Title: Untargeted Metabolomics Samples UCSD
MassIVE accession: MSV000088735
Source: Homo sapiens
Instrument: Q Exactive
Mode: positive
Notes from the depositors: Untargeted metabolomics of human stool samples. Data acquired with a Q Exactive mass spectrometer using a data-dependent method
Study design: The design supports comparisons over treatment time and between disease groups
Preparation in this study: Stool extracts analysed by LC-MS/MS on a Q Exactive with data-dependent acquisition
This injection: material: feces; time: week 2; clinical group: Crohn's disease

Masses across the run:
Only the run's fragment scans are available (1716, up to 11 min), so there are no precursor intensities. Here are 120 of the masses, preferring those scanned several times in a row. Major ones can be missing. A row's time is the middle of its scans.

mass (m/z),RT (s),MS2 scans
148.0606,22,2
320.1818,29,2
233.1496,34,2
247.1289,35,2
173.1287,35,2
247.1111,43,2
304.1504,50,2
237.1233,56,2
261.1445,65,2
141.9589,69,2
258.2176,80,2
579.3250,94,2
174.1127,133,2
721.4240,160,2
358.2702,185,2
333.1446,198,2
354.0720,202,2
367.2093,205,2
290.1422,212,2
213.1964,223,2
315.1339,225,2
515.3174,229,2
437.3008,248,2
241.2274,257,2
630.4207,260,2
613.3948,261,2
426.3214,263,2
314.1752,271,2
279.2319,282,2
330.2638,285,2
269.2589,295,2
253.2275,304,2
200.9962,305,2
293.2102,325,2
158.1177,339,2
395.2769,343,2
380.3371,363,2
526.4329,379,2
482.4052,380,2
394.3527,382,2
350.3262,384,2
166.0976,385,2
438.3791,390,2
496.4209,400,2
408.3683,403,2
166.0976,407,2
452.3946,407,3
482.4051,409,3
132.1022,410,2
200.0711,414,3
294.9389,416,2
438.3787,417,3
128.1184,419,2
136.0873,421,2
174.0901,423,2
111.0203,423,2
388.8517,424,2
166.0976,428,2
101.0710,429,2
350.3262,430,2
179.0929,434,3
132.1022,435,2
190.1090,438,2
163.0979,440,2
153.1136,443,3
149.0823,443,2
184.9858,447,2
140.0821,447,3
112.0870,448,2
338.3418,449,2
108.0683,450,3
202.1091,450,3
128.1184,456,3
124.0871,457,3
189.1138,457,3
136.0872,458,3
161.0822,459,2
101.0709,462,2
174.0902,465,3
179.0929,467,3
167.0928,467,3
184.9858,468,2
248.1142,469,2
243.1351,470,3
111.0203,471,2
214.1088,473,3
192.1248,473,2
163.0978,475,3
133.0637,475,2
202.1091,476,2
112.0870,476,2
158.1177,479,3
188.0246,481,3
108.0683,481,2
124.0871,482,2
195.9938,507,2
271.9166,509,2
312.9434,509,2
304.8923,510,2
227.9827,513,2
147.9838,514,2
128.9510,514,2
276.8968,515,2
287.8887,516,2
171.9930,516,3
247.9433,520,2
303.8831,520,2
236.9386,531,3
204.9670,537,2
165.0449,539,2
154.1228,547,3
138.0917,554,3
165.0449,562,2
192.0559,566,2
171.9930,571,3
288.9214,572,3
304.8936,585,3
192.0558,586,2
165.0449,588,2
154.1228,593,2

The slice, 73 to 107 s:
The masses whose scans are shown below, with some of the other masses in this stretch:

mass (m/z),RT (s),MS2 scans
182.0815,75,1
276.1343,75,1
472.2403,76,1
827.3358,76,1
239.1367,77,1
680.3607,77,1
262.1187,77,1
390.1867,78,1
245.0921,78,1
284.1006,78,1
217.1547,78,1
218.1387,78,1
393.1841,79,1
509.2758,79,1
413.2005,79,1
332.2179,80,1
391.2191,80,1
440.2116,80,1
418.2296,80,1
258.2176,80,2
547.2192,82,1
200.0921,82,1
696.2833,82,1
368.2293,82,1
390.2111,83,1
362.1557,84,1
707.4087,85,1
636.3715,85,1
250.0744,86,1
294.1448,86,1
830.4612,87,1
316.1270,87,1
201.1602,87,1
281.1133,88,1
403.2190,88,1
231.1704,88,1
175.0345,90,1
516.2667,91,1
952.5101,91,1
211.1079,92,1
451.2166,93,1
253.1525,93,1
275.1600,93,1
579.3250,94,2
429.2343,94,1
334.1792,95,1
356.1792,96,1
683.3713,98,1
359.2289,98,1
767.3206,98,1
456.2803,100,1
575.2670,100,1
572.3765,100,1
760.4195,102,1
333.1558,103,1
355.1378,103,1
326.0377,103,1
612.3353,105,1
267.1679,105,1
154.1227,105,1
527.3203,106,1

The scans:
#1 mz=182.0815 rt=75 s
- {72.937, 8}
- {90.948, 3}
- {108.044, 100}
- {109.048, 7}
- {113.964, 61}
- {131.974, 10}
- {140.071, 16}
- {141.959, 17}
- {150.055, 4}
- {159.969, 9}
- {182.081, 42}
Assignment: Tentatively N-(4-hydroxy-3-methoxyphenyl)acetamide, COc1cc(NC(C)=O)ccc1O or a related isomer (C9H11NO3, [M+H]+).
Annotated peaks:
  108.044: C6H6NO+
  140.071: C7H10NO2+
  182.081: precursor
Chance of each structure for C9H11NO3 [M+H]+:
  N-(4-hydroxy-3-methoxyphenyl)acetamide, COc1cc(NC(C)=O)ccc1O, p=0.30
  none of these, p=0.70

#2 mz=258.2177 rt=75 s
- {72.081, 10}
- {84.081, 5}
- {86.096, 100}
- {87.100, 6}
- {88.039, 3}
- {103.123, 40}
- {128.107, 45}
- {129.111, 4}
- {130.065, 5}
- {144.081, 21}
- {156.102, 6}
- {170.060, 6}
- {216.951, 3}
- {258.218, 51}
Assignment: Ion C13H28N3O2+, likely [M+H]+ of C13H27N3O2; structure open. Class: Carboxylic acids and derivatives.
Annotated peaks:
  72.081: C4H10N+
  84.081: C5H10N+
  86.096: C5H12N+
  103.123: C5H15N2+
  128.107: C7H14NO+
  130.065: C9H8N+
  156.102: C8H14NO2+
  258.218: precursor
Chance of each structure for C13H27N3O2 [M+H]+:
  CC(=O)NC(CC(C)C)C(=O)NCCCCCN (in silico), p=0.10
  CCC(C)C(NC(C)=O)C(=O)NCCCCCN (in silico), p=0.08
  none of these, p=0.82

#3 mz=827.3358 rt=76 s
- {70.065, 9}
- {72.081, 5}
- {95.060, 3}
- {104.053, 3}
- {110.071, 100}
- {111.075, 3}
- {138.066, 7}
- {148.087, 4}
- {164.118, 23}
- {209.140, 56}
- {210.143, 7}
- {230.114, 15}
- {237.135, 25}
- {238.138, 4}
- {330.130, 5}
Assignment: Low-mass fragments fit 164.118 C9H14N3+, 138.066 C6H8N3O+, 110.071 C5H8N3+, 72.081 C4H10N+, 70.065 C4H8N+. No confident formula. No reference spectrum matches.

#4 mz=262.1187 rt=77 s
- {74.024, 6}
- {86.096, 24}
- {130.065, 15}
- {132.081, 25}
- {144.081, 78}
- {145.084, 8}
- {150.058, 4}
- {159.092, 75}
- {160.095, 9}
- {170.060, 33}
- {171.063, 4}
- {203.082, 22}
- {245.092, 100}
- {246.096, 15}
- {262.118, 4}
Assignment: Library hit: Trp-gly; C13H15N3O3; [M+H]+; NC(Cc1c[nH]c2ccccc12)C(=O)NCC(=O)O. Class: Organic acids and derivatives / Carboxylic acids and derivatives.
Annotated peaks:
  74.024: C2H4NO2+
  130.065: C9H8N+ indolylmethyl (quinolinium)
  132.081: C9H10N+ from *Cc1c[nH]c2ccccc12
  144.081: C10H10N+
  159.092: C10H11N2+ tryptophan immonium
  170.060: C11H8NO+
  203.082: C11H11N2O2+
  245.092: C13H13N2O3+
  262.118: precursor

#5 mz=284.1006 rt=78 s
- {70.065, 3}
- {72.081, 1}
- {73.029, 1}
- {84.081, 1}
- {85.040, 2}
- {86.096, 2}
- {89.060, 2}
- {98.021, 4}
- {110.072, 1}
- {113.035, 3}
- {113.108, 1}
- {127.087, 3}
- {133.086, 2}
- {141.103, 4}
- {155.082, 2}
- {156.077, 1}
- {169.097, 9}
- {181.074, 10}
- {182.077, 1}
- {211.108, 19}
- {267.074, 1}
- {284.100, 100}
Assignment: Elutes with scan 4, and together they fit one molecule, C13H15N3O3, as [M+H]+ there and [M+Na]+ here. The ion is then C13H15N3NaO3+.
Annotated peaks:
  70.065: C4H8N+
  72.081: C4H10N+
  73.029: C3H5O2+
  84.081: C5H10N+
  85.040: C3H5N2O+
  86.096: C5H12N+
  98.021: C2H5NNaO2+
  110.072: C5H8N3+
  113.035: C4H5N2O2+
  127.087: C6H11N2O+
  141.103: C7H13N2O+
  155.082: C7H11N2O2+
  156.077: C6H10N3O2+
  169.097: C8H13N2O2+
  181.074: C10H10N2Na+
  267.074: C13H12N2NaO3+
  284.100: precursor
Chance of each structure for C13H15N3O3 [M+Na]+:
  Glycyl-tryptophan, NCC(=O)NC(Cc1c[nH]c2ccccc12)C(=O)O, p=0.14
  Trp-gly, NC(Cc1c[nH]c2ccccc12)C(=O)NCC(=O)O, p=0.04
  none of these, p=0.82

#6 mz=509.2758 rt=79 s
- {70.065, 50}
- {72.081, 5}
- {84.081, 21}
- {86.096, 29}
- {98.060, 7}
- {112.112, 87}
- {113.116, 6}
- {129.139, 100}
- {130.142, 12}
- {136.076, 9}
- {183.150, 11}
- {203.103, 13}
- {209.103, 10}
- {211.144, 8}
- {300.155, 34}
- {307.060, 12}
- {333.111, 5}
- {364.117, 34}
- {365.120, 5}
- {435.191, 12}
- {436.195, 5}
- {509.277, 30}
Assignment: Low-mass fragments fit 136.076 C8H10NO+, 129.139 C7H17N2+, 112.112 C7H14N+, 98.060 C5H8NO+, 86.096 C5H12N+, 84.081 C5H10N+, 72.081 C4H10N+, 70.065 C4H8N+. Candidate ion formulas, none certain: C28H37N4O5+, score 0.18. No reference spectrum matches.

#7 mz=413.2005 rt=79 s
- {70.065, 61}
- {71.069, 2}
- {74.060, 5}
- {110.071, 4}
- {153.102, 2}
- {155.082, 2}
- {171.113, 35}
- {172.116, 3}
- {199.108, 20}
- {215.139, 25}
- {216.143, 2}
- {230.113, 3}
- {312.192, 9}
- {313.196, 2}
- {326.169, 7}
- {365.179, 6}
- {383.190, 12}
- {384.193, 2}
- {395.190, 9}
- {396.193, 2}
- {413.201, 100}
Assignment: Ion C16H30N4NaO7+, likely [M+Na]+ of C16H30N4O7; structure open. Another ion of the same compound would help confirm this.
Annotated peaks:
  70.065: C4H8N+
  74.060: C3H8NO+
  110.071: C5H8N3+
  153.102: C8H13N2O+
  171.113: C8H15N2O2+
  199.108: C9H15N2O3+
  215.139: C10H19N2O3+
  230.113: C9H16N3O4+
  312.192: C15H26N3O4+
  326.169: C13H25N3NaO5+
  365.179: C15H26N4NaO5+
  383.190: C15H28N4NaO6+
  395.190: C16H28N4NaO6+
  413.201: precursor

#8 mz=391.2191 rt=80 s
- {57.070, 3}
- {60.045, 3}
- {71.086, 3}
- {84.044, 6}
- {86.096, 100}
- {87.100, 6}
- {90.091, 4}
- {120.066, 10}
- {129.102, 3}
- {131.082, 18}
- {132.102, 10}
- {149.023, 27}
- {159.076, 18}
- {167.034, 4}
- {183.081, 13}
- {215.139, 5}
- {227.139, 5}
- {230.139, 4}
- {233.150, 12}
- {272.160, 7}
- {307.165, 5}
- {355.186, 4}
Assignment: Elutes with scan 7, and together they fit one molecule, C16H30N4O7, as [M+Na]+ there and [M+H]+ here. So this ion is probably C16H31N4O7+.
Annotated peaks:
  84.044: C4H6NO+
  86.096: C5H12N+
  90.091: C4H12NO+
  120.066: C4H10NO3+
  131.082: C5H11N2O2+
  132.102: C6H14NO2+
  149.023: C8H5O3+
  159.076: C6H11N2O3+
  183.081: C13H11O+
  215.139: C10H19N2O3+
  227.139: C11H19N2O3+
  230.139: C11H20NO4+
  233.150: C10H21N2O4+
  272.160: C12H22N3O4+

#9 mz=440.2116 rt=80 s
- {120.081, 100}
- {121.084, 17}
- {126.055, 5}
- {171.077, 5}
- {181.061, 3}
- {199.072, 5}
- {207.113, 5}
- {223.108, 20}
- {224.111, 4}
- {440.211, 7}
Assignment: Ion C17H31N5NaO7+, likely [M+Na]+ of C17H31N5O7; structure open. Another ion of the same compound would help confirm this.
Annotated peaks:
  120.081: C8H10N+
  126.055: C6H8NO2+
  171.077: C7H11N2O3+
  199.072: C8H11N2O4+
  207.113: C11H15N2O2+
  223.108: C11H15N2O3+
  440.211: precursor

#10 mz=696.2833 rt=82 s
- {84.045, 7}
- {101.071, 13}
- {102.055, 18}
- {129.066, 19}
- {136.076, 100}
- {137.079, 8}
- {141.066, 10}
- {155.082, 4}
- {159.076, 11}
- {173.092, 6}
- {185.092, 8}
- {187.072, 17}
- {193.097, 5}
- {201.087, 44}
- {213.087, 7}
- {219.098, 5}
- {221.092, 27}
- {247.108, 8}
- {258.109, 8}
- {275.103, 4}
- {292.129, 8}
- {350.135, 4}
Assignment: Low-mass fragments fit 173.092 C7H13N2O3+, 159.076 C6H11N2O3+, 141.066 C6H9N2O2+, 136.076 C8H10NO+, 129.066 C5H9N2O2+, 102.055 C4H8NO2+, 101.071 C4H9N2O+, 84.045 C4H6NO+. Candidate ion formulas, none certain: C28H46N3O17+, score 0.11. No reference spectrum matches.

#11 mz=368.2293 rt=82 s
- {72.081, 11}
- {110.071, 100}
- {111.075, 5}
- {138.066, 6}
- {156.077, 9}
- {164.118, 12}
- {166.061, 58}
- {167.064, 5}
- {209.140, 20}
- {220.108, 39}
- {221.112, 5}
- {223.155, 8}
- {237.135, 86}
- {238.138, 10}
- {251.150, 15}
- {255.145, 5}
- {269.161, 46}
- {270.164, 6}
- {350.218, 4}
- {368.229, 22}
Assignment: Tentatively CC(C)CC(NC(=O)C(Cc1cnc[nH]1)NC(=O)C(N)C(C)C)C(=O)O or a related isomer (C17H29N5O4, [M+H]+). Class: Polypeptides.
Annotated peaks:
  72.081: C4H10N+
  110.071: C5H8N3+
  138.066: C6H8N3O+
  156.077: C6H10N3O2+
  164.118: C9H14N3+
  166.061: C7H8N3O2+
  209.140: C10H17N4O+
  220.108: C11H14N3O2+
  223.155: C11H19N4O+
  237.135: C11H17N4O2+
  251.150: C12H19N4O2+
  255.145: C11H19N4O3+
  269.161: C12H21N4O3+
  350.218: C17H28N5O3+
  368.229: precursor
Chance of each structure for C17H29N5O4 [M+H]+:
  CCC(C)C(NC(=O)C(Cc1cnc[nH]1)NC(=O)C(N)C(C)C)C(=O)O, p=0.12
  CC(C)CC(NC(=O)C(Cc1cnc[nH]1)NC(=O)C(N)C(C)C)C(=O)O, p=0.12
  none of these, p=0.76

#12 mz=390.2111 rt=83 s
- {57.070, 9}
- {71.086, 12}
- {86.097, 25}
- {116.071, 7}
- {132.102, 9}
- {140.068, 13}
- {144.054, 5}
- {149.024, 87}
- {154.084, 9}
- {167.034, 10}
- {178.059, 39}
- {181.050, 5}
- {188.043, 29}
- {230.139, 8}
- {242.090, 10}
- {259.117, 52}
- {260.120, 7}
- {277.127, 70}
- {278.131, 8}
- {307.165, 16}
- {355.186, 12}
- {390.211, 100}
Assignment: Appears at about the same time as scan 11, and together they fit one molecule, C17H29N5O4, as [M+H]+ there and [M+Na]+ here. Without that clue: Tentatively CCC(C)C(N)C(=O)NC(Cc1cnc[nH]1)C(=O)NC(C(=O)O)C(C)C or a related isomer (C17H29N5O4, [M+Na]+).
Annotated peaks:
  57.070: C4H9+
  71.086: C5H11+
  86.097: C5H12N+
  116.071: C5H10NO2+
  132.102: C6H14NO2+
  140.068: C5H11NNaO2+
  144.054: C6H7N3Na+
  149.024: C8H5O3+
  154.084: C6H13NNaO2+
  178.059: C6H9N3NaO2+
  188.043: C7H7N3NaO2+
  242.090: C11H13N3NaO2+
  259.117: C11H16N4NaO2+
  277.127: C11H18N4NaO3+
  307.165: C16H23N2O4+
  390.211: precursor

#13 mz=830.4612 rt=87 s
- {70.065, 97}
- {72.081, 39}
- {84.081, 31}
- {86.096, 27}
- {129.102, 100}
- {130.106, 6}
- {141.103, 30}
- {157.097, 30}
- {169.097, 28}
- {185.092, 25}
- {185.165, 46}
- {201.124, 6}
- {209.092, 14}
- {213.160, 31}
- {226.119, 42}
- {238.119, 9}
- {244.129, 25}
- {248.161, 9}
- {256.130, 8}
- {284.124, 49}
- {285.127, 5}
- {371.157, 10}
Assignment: Low-mass fragments fit 169.097 C8H13N2O2+, 157.097 C7H13N2O2+, 141.103 C7H13N2O+, 129.102 C6H13N2O+, 86.096 C5H12N+, 84.081 C5H10N+, 72.081 C4H10N+, 70.065 C4H8N+. No confident formula. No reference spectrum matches.

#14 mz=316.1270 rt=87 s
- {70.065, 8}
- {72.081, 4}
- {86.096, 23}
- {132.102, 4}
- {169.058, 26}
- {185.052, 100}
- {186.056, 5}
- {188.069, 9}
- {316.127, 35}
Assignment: Ion formula C14H19N3NaO4+; adduct and structure open. Another ion of the same compound would help confirm this.

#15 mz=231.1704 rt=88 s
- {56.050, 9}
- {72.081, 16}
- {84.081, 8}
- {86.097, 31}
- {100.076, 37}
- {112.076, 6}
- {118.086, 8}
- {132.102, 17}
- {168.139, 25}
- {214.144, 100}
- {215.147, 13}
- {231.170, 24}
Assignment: Tentatively 2-(5-aminopentanoylamino)-4-methylpentanoic acid, CC(C)CC(NC(=O)CCCCN)C(=O)O or a related isomer (C11H22N2O3, [M+H]+). Class: Carboxylic acids and derivatives.
Annotated peaks:
  56.050: C3H6N+
  72.081: C4H10N+
  84.081: C5H10N+
  86.097: C5H12N+
  100.076: C5H10NO+
  112.076: C6H10NO+
  118.086: C5H12NO2+
  132.102: C6H14NO2+
  168.139: C10H18NO+
  214.144: C11H20NO3+
  231.170: precursor

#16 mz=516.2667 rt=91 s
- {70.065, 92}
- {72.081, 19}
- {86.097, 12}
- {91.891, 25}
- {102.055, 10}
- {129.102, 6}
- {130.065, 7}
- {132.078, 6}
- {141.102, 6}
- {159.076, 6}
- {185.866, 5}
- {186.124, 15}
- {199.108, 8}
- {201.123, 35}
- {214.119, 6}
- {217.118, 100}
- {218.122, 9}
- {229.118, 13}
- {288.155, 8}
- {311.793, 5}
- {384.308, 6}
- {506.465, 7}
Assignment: Tentatively CC(C)CC(N)C(=O)NC(CC(=O)O)C(=O)NC(C)C(=O)N1CCCC1C(=O)NC(C(=O)O)C(C)O or a related isomer (C22H37N5O9, [M+H]+). Class: Polypeptides.
Annotated peaks:
  70.065: C4H8N+
  72.081: C4H10N+
  86.097: C5H12N+
  102.055: C4H8NO2+
  129.102: C6H13N2O+
  130.065: C9H8N+
  141.102: C7H13N2O+
  159.076: C6H11N2O3+
  186.124: C8H16N3O2+
  199.108: C9H15N2O3+
  201.123: C9H17N2O3+
  214.119: C9H16N3O3+
  217.118: C9H17N2O4+
  229.118: C10H17N2O4+
  288.155: C12H22N3O5+

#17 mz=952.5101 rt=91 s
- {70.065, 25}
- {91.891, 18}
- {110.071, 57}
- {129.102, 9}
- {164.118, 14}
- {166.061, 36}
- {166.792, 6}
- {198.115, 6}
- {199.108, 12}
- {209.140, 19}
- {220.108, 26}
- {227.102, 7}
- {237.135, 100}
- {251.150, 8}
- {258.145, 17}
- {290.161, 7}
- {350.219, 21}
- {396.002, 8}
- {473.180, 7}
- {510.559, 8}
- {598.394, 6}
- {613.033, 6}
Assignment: Low-mass fragments fit 164.118 C9H14N3+, 129.102 C6H13N2O+, 110.071 C5H8N3+, 70.065 C4H8N+. No confident formula. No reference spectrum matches.

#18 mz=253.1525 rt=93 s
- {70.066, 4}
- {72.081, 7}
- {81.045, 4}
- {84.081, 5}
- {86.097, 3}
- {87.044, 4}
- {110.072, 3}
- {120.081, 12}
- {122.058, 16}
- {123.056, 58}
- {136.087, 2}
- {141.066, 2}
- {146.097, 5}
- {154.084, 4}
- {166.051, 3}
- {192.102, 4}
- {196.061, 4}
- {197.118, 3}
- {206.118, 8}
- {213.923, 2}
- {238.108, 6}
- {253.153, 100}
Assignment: Comes out with scan 15, and together they fit one molecule, C11H22N2O3, as [M+H]+ there and [M+Na]+ here. So this ion is probably C11H22N2NaO3+.
Annotated peaks:
  70.066: C4H8N+
  72.081: C4H10N+
  81.045: C4H5N2+
  84.081: C5H10N+
  86.097: C5H12N+
  87.044: C4H7O2+
  120.081: C8H10N+
  122.058: C5H9NNaO+
  123.056: C6H7N2O+
  141.066: C6H9N2O2+
  146.097: C10H12N+
  154.084: C6H13NNaO2+
  197.118: C11H17O3+
  253.153: precursor

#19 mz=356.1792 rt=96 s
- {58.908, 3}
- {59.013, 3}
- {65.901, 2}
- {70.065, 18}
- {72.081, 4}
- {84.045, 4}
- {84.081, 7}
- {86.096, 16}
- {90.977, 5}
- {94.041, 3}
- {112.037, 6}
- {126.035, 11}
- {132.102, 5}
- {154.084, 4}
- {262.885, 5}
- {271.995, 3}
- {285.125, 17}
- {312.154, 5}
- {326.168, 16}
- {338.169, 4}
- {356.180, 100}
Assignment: Tentative composition C14H27N3NaO6+. This scan alone may not settle the call.
Annotated peaks:
  59.013: C2H3O2+
  70.065: C4H8N+
  72.081: C4H10N+
  84.045: C4H6NO+
  84.081: C5H10N+
  86.096: C5H12N+
  94.041: C6H6O+•
  112.037: C3H7NNaO2+
  132.102: C6H14NO2+
  154.084: C6H13NNaO2+
  312.154: C12H23N3NaO5+
  338.169: C14H25N3NaO5+
  356.180: precursor

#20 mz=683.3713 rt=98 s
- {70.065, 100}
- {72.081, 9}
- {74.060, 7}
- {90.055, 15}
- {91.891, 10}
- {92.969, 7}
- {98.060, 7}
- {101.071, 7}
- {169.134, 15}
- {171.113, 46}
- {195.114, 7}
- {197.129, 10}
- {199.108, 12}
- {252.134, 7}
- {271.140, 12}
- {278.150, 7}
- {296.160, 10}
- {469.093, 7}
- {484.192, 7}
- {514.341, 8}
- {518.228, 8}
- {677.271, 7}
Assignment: Low-mass fragments fit 171.113 C8H15N2O2+, 169.134 C9H17N2O+, 101.071 C4H9N2O+, 98.060 C5H8NO+, 90.055 C3H8NO2+, 74.060 C3H8NO+, 72.081 C4H10N+, 70.065 C4H8N+. Candidate ion formulas, none certain: C29H55N4O14+, score 0.10. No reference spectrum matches.

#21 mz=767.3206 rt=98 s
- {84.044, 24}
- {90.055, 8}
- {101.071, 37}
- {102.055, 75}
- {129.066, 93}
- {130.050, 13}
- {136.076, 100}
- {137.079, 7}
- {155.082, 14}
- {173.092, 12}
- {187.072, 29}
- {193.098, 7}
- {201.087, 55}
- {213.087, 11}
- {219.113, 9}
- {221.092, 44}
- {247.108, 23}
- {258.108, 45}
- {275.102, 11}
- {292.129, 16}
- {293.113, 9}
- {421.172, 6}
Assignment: Low-mass fragments fit 173.092 C7H13N2O3+, 155.082 C7H11N2O2+, 136.076 C8H10NO+, 130.050 C5H8NO3+, 129.066 C5H9N2O2+, 102.055 C4H8NO2+, 101.071 C4H9N2O+, 90.055 C3H8NO2+, 84.044 C4H6NO+. No confident formula. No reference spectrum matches.

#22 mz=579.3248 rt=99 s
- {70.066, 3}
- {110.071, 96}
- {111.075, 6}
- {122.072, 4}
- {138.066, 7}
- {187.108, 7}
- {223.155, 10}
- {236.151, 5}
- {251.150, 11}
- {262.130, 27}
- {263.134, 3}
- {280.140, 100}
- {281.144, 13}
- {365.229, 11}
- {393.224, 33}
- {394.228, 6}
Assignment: Low-mass fragments fit 138.066 C6H8N3O+, 110.071 C5H8N3+. No confident formula. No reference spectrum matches.

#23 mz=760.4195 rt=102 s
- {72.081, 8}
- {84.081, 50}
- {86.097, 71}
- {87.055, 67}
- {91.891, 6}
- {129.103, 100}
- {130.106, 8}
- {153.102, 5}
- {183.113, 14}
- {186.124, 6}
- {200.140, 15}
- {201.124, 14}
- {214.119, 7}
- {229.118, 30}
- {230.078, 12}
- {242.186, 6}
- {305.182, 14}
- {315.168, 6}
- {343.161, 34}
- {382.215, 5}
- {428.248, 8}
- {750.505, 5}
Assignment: Low-mass fragments fit 153.102 C8H13N2O+, 129.103 C6H13N2O+, 87.055 C3H7N2O+, 86.097 C5H12N+, 84.081 C5H10N+, 72.081 C4H10N+. No confident formula. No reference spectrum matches.

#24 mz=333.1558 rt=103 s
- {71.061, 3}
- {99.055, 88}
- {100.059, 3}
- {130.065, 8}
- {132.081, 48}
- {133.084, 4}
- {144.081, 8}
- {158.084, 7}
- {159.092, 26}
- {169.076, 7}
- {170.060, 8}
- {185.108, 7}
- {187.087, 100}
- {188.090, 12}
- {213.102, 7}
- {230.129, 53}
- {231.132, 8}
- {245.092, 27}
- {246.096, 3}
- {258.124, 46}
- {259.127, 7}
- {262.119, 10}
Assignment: [M+H]+ of C16H20N4O4; probably CC(N)C(=O)NC(Cc1c[nH]c2ccccc12)C(=O)NCC(=O)O or a near isomer. Class: Polypeptides.
Annotated peaks:
  99.055: C4H7N2O+
  130.065: C9H8N+
  132.081: C9H10N+
  144.081: C10H10N+
  159.092: C10H11N2+
  169.076: C11H9N2+
  170.060: C11H8NO+
  185.108: C12H13N2+
  187.087: C11H11N2O+
  213.102: C13H13N2O+
  230.129: C13H16N3O+
  245.092: C13H13N2O3+
  258.124: C14H16N3O2+
  262.119: C13H16N3O3+

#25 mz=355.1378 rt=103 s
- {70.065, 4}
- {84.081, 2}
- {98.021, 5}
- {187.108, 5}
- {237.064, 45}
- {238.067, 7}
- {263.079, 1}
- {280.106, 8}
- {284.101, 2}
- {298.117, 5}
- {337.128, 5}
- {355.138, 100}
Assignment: Comes out with scan 24, and together they fit one molecule, C16H20N4O4, as [M+H]+ there and [M+Na]+ here. [M+Na]+ of C16H20N4O4; probably CC(N)C(=O)NC(Cc1c[nH]c2ccccc12)C(=O)NCC(=O)O or a near isomer. Class: Polypeptides. Another ion of the same compound would help confirm this.
Annotated peaks:
  70.065: C4H8N+
  98.021: C2H5NNaO2+
  187.108: C8H15N2O3+
  237.064: C12H10N2NaO2+
  280.106: C14H15N3NaO2+
  284.101: C13H15N3NaO3+
  298.117: C14H17N3NaO3+
  337.128: C16H18N4NaO3+
  355.138: precursor

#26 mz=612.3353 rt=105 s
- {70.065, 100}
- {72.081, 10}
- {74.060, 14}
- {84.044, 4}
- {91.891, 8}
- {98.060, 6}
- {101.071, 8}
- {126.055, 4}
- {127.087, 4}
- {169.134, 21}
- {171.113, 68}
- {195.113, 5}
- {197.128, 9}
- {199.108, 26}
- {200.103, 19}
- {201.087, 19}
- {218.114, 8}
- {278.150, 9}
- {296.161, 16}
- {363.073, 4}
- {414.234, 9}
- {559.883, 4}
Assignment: Low-mass fragments fit 171.113 C8H15N2O2+, 169.134 C9H17N2O+, 101.071 C4H9N2O+, 98.060 C5H8NO+, 74.060 C3H8NO+, 72.081 C4H10N+, 70.065 C4H8N+. No confident formula. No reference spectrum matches.

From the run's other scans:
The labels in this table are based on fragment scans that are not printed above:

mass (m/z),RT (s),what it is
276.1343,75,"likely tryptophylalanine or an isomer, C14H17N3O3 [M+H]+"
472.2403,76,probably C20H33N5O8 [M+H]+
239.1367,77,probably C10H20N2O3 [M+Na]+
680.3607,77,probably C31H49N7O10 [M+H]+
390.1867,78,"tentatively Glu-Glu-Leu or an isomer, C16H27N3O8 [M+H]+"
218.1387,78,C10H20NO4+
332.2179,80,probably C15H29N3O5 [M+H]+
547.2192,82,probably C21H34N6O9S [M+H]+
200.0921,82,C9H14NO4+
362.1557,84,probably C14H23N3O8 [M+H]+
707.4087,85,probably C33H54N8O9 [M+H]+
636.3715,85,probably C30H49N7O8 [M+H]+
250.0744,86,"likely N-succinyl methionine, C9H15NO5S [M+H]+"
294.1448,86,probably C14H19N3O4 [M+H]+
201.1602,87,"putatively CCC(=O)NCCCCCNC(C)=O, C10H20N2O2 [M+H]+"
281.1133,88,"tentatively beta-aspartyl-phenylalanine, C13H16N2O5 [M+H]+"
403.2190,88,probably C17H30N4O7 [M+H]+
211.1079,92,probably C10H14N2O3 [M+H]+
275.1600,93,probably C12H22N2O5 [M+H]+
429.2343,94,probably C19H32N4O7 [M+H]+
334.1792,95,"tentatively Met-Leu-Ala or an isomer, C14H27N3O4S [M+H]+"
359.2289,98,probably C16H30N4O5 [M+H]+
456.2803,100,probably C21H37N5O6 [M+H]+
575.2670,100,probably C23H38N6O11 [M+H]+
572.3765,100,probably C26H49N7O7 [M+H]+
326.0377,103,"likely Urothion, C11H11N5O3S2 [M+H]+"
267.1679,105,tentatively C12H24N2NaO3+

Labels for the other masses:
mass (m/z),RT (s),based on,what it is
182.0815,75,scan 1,"tentatively N-(4-hydroxy-3-methoxyphenyl)acetamide or an isomer, C9H11NO3 [M+H]+"
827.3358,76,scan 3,unassigned
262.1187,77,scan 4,"putatively Trp-gly, C13H15N3O3 [M+H]+"
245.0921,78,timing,probably [M+H-NH3]+ of the molecule that gives 262.1187 (putatively Trp-gly)
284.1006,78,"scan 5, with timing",probably [M+Na]+ of the molecule that gives 262.1187 (putatively Trp-gly)
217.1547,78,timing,probably [M+H]+ of the molecule that gives 239.1367 (C10H20N2O3)
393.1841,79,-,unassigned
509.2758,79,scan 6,unassigned
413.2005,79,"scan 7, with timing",probably [M+Na]+ of the molecule that gives 391.2191 (C16H30N4O7)
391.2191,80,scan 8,probably C16H30N4O7 [M+H]+
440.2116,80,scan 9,probably C17H31N5O7 [M+Na]+
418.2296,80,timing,probably [M+H]+ of the molecule that gives 440.2116 (C17H31N5O7)
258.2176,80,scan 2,probably C13H27N3O2 [M+H]+
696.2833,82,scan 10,unassigned
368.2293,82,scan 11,"tentatively CC(C)CC(NC(=O)C(Cc1cnc[nH]1)NC(=O)C(N)C(C)C)C(=O)O or an isomer, C17H29N5O4 [M+H]+"
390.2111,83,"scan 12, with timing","tentatively CCC(C)C(N)C(=O)NC(Cc1cnc[nH]1)C(=O)NC(C(=O)O)C(C)C or an isomer, C17H29N5O4 [M+Na]+, though it may just be [M+Na]+ of the molecule that gives 368.2293 (C17H29N5O4)"
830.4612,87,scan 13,unassigned
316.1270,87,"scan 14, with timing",probably [M+Na]+ of the molecule that gives 294.1448 (C14H19N3O4)
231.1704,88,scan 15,"tentatively 2-(5-aminopentanoylamino)-4-methylpentanoic acid or an isomer, C11H22N2O3 [M+H]+"
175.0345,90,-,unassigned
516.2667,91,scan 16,"tentatively CC(C)CC(N)C(=O)NC(CC(=O)O)C(=O)NC(C)C(=O)N1CCCC1C(=O)NC(C(=O)O)C(C)O or an isomer, C22H37N5O9 [M+H]+"
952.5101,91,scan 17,unassigned
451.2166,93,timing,probably [M+Na]+ of the molecule that gives 429.2343 (C19H32N4O7)
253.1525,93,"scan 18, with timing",probably [M+Na]+ of the molecule that gives 231.1704 (C11H22N2O3)
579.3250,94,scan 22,unassigned
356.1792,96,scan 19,tentatively C14H27N3NaO6+
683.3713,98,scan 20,unassigned
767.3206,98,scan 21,unassigned
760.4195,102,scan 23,unassigned
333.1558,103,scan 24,"likely CC(N)C(=O)NC(Cc1c[nH]c2ccccc12)C(=O)NCC(=O)O or an isomer, C16H20N4O4 [M+H]+"
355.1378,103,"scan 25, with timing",probably [M+Na]+ of the molecule that gives 333.1558 (likely CC(N)C(=O)NC(Cc1c[nH]c2ccccc12)C(=O)NCC(=O)O or an isomer)
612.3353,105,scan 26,unassigned
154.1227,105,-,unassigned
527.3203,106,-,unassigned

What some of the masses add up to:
- At 77 s, 2 masses probably come from one molecule, C10H20N2O3: 239.1367 [M+Na]+ and 217.1547 [M+H]+.
- At 77 s, 3 masses probably come from one molecule, putatively Trp-gly (C13H15N3O3): 262.1187 [M+H]+, 284.1006 [M+Na]+ and 245.0921 [M+H-NH3]+.
- At 80 s, 2 masses probably come from one molecule, C16H30N4O7: 391.2191 [M+H]+ and 413.2005 [M+Na]+.
- At 80 s, 2 masses probably come from one molecule, C17H31N5O7: 440.2116 [M+Na]+ and 418.2296 [M+H]+.
- At 86 s, 2 masses probably come from one molecule, C14H19N3O4: 294.1448 [M+H]+ and 316.1270 [M+Na]+.
- At 88 s, 2 masses probably come from one molecule, tentatively 2-(5-aminopentanoylamino)-4-methylpentanoic acid or an isomer (C11H22N2O3): 231.1704 [M+H]+ and 253.1525 [M+Na]+.
- At 94 s, 2 masses probably come from one molecule, C19H32N4O7: 429.2343 [M+H]+ and 451.2166 [M+Na]+.
- At 103 s, 2 masses probably come from one molecule, likely CC(N)C(=O)NC(Cc1c[nH]c2ccccc12)C(=O)NCC(=O)O or an isomer (C16H20N4O4): 333.1558 [M+H]+ and 355.1378 [M+Na]+.